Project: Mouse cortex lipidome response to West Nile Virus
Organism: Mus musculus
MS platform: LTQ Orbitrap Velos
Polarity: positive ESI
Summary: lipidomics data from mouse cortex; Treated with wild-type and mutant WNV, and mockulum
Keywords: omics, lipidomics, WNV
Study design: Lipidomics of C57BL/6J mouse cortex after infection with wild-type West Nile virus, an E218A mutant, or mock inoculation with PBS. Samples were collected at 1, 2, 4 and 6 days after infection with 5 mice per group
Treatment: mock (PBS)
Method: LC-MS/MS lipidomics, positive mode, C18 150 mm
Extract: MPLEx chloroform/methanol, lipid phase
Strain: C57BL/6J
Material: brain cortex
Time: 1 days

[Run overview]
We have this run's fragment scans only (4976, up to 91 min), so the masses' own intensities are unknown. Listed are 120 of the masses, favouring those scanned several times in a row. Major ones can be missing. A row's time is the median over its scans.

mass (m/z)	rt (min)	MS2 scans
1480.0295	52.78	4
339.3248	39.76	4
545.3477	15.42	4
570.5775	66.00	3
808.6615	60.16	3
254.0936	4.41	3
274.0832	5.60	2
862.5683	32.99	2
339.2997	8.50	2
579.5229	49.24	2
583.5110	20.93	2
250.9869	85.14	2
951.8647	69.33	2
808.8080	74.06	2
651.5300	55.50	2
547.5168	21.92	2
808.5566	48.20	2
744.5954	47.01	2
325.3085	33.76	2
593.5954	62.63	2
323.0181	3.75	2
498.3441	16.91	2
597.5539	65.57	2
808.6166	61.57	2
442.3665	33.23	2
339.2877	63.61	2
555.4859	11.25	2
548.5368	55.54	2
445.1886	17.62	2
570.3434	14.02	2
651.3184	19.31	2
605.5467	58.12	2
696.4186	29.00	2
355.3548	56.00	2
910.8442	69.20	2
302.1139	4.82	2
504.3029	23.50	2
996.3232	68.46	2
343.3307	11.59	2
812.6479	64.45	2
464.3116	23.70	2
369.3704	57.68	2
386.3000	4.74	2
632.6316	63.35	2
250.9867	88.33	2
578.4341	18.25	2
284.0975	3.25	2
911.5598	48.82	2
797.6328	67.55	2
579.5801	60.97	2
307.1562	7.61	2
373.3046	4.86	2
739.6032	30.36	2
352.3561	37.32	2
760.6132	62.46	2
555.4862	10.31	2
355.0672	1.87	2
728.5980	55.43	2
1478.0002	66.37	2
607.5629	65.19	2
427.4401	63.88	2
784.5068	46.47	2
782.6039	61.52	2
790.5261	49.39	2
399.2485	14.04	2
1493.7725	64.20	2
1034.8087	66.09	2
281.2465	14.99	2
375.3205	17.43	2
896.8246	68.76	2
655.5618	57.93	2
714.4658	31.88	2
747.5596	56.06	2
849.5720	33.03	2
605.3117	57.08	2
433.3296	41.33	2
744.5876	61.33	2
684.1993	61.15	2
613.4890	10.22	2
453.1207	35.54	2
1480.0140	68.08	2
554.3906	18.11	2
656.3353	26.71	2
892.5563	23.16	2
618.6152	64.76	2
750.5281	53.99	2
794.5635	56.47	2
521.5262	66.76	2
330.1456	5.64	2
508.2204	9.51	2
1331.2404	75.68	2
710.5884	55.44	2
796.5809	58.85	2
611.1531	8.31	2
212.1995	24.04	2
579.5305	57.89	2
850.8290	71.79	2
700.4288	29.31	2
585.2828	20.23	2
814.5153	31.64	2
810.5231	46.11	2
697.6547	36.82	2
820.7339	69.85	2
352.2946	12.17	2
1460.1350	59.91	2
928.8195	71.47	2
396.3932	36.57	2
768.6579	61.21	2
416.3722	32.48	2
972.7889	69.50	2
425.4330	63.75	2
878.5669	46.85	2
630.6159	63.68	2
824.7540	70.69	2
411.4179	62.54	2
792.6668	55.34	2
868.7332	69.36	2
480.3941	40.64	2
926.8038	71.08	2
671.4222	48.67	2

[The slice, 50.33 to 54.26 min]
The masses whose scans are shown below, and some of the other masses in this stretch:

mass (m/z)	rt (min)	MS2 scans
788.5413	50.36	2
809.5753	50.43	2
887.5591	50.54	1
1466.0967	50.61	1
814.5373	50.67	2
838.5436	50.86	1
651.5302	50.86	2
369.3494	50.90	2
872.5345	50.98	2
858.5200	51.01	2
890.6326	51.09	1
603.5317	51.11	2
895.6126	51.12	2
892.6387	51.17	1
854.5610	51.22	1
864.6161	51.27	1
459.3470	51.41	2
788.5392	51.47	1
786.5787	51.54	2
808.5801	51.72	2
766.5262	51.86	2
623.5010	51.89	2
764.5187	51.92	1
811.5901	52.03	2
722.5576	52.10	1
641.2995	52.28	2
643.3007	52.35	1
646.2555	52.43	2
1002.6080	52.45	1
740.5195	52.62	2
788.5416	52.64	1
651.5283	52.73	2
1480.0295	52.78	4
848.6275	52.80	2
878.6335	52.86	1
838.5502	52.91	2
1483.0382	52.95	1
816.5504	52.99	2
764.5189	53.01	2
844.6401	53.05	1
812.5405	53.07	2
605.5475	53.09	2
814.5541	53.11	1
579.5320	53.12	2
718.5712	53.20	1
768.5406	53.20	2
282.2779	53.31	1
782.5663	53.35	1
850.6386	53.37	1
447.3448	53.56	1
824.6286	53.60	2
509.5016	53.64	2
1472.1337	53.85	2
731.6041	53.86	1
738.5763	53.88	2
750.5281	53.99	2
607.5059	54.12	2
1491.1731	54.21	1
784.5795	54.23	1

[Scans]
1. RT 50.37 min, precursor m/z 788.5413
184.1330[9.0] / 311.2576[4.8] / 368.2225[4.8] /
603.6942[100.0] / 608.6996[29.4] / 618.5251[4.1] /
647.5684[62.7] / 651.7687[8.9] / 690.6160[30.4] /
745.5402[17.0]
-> Tentative composition C42H79NO10P+. Much of the strong signal is not assigned to this ion.

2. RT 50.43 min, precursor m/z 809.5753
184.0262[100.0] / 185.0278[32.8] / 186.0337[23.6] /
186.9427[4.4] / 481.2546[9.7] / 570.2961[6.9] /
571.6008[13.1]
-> Tentatively the lipid PE 40:6 (C45H78NO8P, [M+NH4]+). This scan alone may not settle the call. Estimated probability 0.67.

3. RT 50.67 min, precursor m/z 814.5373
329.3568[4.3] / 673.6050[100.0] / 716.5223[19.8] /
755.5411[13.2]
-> Ion formula C47H77NO8P+; adduct and structure open. This scan alone may not settle the call. Much of the strong signal is not assigned to this ion.

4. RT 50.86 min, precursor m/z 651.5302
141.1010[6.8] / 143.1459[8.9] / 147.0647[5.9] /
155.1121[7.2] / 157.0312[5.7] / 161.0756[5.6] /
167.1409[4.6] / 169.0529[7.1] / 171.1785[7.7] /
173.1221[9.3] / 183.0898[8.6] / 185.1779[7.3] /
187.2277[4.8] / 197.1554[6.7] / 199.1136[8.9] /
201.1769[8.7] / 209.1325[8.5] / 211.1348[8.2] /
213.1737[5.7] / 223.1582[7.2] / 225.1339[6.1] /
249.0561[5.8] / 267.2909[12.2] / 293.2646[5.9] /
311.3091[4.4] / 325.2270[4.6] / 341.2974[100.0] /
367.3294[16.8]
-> Ion formula C43H71O4+; adduct and structure open. This scan alone may not settle the call. Much of the strong signal is not assigned to this ion.

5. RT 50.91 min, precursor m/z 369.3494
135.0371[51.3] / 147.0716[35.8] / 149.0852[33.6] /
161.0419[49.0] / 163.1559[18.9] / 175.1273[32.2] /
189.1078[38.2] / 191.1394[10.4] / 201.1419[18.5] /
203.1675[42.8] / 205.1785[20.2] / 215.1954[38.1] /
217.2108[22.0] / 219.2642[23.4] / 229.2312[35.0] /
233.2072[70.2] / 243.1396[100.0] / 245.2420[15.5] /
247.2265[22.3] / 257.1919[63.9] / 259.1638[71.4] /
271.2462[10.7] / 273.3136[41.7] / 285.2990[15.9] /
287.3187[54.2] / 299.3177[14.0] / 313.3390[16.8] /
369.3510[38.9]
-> Ion formula C27H45+; adduct and structure open. This scan alone may not settle the call. Much of the strong signal is not assigned to this ion.

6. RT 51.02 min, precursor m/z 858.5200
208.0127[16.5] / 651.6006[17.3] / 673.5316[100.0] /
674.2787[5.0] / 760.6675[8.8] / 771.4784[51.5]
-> Ion C46H78NNaO10P+, likely [M+Na]+ of C46H78NO10P; structure open. Estimated probability 0.91. Likely class: Glycerophospholipids. This scan alone may not settle the call.
Annotated peaks:
  208.0127: C7H8NNaO3P+

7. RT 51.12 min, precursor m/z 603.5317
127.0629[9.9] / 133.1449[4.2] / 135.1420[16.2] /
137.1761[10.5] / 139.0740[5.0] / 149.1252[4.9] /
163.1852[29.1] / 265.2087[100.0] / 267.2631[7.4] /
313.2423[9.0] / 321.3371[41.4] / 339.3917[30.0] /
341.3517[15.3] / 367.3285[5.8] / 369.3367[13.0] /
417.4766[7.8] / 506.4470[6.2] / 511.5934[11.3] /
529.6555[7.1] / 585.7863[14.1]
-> Tentative composition C39H71O4+.

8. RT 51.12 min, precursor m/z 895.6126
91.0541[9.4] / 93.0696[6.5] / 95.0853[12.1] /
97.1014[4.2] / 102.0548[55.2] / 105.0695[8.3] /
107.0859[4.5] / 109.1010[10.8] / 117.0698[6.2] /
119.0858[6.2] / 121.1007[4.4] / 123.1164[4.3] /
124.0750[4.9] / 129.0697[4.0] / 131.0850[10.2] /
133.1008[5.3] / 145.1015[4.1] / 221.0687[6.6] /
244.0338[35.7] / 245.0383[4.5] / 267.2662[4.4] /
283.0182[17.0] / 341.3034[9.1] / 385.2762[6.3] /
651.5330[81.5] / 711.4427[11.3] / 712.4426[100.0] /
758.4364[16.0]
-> Tentatively the lipid PS 43:6 (C49H84NO10P, [M+NH4]+). Estimated probability 0.62.
Annotated peaks:
  91.0541: C7H7+
  93.0696: C7H9+
  95.0853: C7H11+
  97.1014: C7H13+
  102.0548: C4H8NO2+
  105.0695: C8H9+
  107.0859: C8H11+
  109.1010: C8H13+
  117.0698: C9H9+
  119.0858: C9H11+
  121.1007: C9H13+
  123.1164: C9H15+
  124.0750: C7H10NO+
  129.0697: C10H9+
  131.0850: C10H11+
  133.1008: C10H13+
  145.1015: C11H13+
  221.0687: C7H14N2O4P+
  341.3034: C21H41O3+
  711.4427: C38H66NO9P+•
  712.4426: C37H65N2O9P+•

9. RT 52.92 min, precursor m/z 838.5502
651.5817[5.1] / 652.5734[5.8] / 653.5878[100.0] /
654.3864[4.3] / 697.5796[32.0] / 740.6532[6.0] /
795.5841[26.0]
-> Tentative composition C46H79NO10P+. What was isolated is the M+2 isotope of that ion. Estimated probability 0.55.

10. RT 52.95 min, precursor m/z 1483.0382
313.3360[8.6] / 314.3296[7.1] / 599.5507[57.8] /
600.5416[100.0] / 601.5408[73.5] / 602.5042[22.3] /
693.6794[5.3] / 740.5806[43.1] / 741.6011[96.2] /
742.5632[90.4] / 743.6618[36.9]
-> Tentative composition C83H151O17P2+. What was isolated is the M+1 isotope of that ion.

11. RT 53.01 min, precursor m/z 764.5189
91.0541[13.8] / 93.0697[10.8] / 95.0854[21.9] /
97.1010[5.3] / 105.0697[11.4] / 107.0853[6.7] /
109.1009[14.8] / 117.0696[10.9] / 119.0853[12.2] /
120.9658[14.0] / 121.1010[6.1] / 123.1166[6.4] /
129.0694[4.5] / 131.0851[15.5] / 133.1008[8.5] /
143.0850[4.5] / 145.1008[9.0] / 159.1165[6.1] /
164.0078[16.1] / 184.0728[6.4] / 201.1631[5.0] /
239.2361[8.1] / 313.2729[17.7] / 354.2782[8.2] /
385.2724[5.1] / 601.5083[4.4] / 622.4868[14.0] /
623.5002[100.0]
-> Ion formula C43H75NO8P+; adduct and structure open. Estimated probability 1.00. Likely class: Glycerophospholipids.
Annotated peaks:
  91.0541: C7H7+
  93.0697: C7H9+
  95.0854: C7H11+
  97.1010: C7H13+
  105.0697: C8H9+
  107.0853: C8H11+
  109.1009: C8H13+
  117.0696: C9H9+
  119.0853: C9H11+
  121.1010: C9H13+
  123.1166: C9H15+
  129.0694: C10H9+
  131.0851: C10H11+
  133.1008: C10H13+
  143.0850: C11H11+
  145.1008: C11H13+
  159.1165: C12H15+
  184.0728: C5H15NO4P+
  201.1631: C15H21+
  239.2361: C16H31O+
  313.2729: C19H37O3+
  354.2782: C24H36NO+

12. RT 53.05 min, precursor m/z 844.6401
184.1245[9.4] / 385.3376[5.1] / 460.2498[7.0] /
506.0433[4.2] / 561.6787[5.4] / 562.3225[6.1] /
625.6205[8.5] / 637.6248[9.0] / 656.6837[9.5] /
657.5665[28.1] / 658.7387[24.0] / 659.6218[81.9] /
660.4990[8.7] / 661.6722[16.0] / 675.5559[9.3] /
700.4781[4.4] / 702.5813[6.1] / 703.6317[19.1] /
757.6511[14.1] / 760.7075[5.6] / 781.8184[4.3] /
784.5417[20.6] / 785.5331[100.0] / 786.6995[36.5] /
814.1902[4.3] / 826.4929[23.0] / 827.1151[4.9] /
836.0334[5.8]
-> Tentative composition C47H91NO9P+. This scan alone may not settle the call. Much of the strong signal is not assigned to this ion.

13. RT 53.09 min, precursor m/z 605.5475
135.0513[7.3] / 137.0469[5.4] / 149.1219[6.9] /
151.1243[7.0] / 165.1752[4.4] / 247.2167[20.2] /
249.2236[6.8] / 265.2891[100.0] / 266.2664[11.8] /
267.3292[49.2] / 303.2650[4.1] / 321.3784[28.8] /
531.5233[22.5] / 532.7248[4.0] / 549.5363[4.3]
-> Ion formula C39H73O4+; adduct and structure open. This scan alone may not settle the call.

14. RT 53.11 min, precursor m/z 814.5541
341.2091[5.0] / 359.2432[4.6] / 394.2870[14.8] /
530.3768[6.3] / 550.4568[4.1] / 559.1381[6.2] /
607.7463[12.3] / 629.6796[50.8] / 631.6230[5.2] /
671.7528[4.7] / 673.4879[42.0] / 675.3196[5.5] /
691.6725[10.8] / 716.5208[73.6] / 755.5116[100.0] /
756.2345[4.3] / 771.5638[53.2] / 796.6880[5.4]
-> Tentative composition C42H82NNaO10P+. This scan alone may not settle the call.

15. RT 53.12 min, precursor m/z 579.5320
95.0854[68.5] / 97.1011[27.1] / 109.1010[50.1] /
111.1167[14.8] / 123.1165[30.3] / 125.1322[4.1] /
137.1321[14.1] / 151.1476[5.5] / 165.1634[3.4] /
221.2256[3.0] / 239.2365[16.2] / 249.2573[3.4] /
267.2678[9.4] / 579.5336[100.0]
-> Tentative composition C37H71O4+.
Annotated peaks:
  95.0854: C7H11+
  97.1011: C7H13+
  109.1010: C8H13+
  111.1167: C8H15+
  123.1165: C9H15+
  125.1322: C9H17+
  137.1321: C10H17+
  151.1476: C11H19+
  165.1634: C12H21+
  221.2256: C16H29+
  239.2365: C16H31O+
  249.2573: C18H33+
  267.2678: C18H35O+
  579.5336: precursor

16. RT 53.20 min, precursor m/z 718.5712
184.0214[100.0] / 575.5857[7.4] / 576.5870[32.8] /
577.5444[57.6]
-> Tentative composition C40H81NO7P+. This scan alone may not settle the call. Much of the strong signal is not assigned to this ion.

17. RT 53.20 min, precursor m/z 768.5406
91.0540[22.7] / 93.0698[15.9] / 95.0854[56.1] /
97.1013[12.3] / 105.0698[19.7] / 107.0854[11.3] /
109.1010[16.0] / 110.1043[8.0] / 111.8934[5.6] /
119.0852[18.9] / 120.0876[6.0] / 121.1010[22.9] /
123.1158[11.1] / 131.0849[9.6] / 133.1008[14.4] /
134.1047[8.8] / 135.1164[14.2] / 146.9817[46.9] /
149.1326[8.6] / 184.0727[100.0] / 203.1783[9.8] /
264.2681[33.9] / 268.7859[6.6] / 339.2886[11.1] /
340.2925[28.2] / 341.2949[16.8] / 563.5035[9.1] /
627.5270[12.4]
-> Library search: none. No confident formula. Small ions: 149.1326 C11H17+, 135.1164 C10H15+, 133.1008 C10H13+, 131.0849 C10H11+, 123.1158 C9H15+, 121.1010 C9H13+, 119.0852 C9H11+, 109.1010 C8H13+, 107.0854 C8H11+, 105.0698 C8H9+, 97.1013 C7H13+, 95.0854 C7H11+, 93.0698 C7H9+, 91.0540 C7H7+. Often a marker: 91.0540 (benzyl or tropylium); isomers are possible.

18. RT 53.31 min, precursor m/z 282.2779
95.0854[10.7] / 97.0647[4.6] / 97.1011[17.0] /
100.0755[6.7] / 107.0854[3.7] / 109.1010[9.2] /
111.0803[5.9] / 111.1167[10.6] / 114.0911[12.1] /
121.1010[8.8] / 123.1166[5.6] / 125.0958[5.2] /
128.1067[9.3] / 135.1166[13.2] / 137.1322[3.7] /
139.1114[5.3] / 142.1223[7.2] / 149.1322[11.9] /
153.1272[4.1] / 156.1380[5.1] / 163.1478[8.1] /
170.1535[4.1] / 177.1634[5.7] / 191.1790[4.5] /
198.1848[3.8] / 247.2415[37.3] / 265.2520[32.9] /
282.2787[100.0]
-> Tentatively the lipid FA 18:1 amide (C18H35NO, [M+H]+). Estimated probability 0.53.
Annotated peaks:
  95.0854: C7H11+ (C11H25NO lost)
  97.0647: C6H9O+ (C12H27N lost)
  97.1011: C7H13+ (C11H23NO lost)
  100.0755: C5H10NO+ (C13H26 lost)
  107.0854: C8H11+
  109.1010: C8H13+ (C10H23NO lost)
  111.0803: C7H11O+ (C11H25N lost)
  111.1167: C8H15+ (C10H21NO lost)
  114.0911: C6H12NO+ (C12H24 lost)
  121.1010: C9H13+
  123.1166: C9H15+ (C9H21NO lost)
  125.0958: C8H13O+ (C10H23N lost)
  128.1067: C7H14NO+ (C11H22 lost)
  135.1166: C10H15+
  137.1322: C10H17+ (C8H19NO lost)
  139.1114: C9H15O+ (C9H21N lost)
  142.1223: C8H16NO+ (C10H20 lost)
  149.1322: C11H17+
  153.1272: C10H17O+ (C8H19N lost)
  156.1380: C9H18NO+ (C9H18 lost)
  170.1535: C10H20NO+ (C8H16 lost)
  198.1848: C12H24NO+ (C6H12 lost)
  247.2415: C18H31+ (H2O + NH3 lost)
  265.2520: C18H33O+ (NH3 lost)
  282.2787: precursor

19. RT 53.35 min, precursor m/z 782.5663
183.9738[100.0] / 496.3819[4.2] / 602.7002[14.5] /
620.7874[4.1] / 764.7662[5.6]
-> Tentative composition C44H81NO8P+. Much of the strong signal is not assigned to this ion.

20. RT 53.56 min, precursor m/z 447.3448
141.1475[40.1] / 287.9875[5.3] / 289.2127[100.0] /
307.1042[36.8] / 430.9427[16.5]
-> Tentative composition C28H47O4+. This scan alone may not settle the call. Much of the strong signal is not assigned to this ion.

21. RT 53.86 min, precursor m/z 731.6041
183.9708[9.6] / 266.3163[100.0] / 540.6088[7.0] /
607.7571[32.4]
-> Tentative composition C41H84N2O6P+.

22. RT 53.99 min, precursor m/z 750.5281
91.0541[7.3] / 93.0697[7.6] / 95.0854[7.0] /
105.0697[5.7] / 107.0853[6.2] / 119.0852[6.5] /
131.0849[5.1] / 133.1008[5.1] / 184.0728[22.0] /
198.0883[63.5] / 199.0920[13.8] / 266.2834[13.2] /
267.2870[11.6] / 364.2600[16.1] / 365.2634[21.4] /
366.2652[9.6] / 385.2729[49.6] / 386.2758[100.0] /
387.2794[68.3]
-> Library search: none. No confident formula. Small ions: 133.1008 C10H13+, 131.0849 C10H11+, 119.0852 C9H11+, 107.0853 C8H11+, 105.0697 C8H9+, 95.0854 C7H11+, 93.0697 C7H9+, 91.0541 C7H7+.

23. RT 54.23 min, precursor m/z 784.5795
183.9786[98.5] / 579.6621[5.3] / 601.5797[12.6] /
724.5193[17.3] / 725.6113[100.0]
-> Tentative composition C44H83NO8P+. This scan alone may not settle the call.

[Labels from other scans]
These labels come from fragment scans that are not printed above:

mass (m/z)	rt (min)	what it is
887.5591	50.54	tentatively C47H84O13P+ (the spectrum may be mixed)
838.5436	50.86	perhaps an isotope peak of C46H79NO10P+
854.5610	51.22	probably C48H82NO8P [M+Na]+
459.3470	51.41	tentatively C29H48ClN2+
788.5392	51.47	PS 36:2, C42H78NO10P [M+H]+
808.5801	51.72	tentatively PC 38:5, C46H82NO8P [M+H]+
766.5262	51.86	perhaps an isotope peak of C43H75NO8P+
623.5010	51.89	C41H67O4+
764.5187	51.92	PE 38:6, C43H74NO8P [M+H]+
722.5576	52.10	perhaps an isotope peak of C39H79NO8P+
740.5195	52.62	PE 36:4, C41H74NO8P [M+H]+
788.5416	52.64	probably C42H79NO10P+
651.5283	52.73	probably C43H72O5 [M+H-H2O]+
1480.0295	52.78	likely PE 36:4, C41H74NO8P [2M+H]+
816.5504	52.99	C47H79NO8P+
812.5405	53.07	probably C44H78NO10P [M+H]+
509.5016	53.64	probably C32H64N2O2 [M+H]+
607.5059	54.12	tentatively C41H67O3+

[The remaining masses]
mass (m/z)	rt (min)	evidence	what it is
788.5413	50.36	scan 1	tentatively C42H79NO10P+ (the spectrum may be mixed)
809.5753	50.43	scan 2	tentatively PE 40:6, C45H78NO8P [M+NH4]+
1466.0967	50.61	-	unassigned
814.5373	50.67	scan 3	probably C47H77NO8P+ (the spectrum may be mixed)
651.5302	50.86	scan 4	probably C43H71O4+ (the spectrum may be mixed)
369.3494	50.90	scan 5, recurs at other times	probably C27H45+ (the spectrum may be mixed) (perhaps background, or a peak's tail)
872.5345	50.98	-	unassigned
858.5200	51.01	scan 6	probably C46H78NO10P [M+Na]+
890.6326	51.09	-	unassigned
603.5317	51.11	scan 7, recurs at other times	tentatively C39H71O4+ (perhaps background, or a peak's tail)
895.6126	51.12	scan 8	tentatively PS 43:6, C49H84NO10P [M+NH4]+
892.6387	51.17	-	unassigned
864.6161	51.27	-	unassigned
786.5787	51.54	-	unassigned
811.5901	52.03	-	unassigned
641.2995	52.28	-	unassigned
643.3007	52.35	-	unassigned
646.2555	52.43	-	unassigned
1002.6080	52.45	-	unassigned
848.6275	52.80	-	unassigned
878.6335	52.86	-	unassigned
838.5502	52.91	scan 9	perhaps an isotope peak of C46H79NO10P+
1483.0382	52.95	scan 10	perhaps an isotope peak of C83H151O17P2+
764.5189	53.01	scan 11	C43H75NO8P+
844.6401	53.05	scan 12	tentatively C47H91NO9P+ (the spectrum may be mixed)
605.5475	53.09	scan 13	probably C39H73O4+
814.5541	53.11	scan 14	tentatively C42H82NNaO10P+
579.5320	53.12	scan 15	tentatively C37H71O4+
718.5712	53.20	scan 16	tentatively C40H81NO7P+ (the spectrum may be mixed)
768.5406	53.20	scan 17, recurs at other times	unassigned (perhaps background, or a peak's tail)
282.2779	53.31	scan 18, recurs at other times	tentatively FA 18:1 amide, C18H35NO [M+H]+, usually a lab contaminant (perhaps background, or a peak's tail)
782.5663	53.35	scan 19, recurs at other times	tentatively C44H81NO8P+ (the spectrum may be mixed) (perhaps background, or a peak's tail)
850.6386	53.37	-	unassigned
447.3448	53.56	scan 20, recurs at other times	tentatively C28H47O4+ (the spectrum may be mixed) (perhaps background, or a peak's tail)
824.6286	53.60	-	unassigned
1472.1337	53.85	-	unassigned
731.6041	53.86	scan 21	tentatively C41H84N2O6P+
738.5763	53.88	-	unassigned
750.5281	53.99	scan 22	unassigned
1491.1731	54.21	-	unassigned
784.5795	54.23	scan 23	tentatively C44H83NO8P+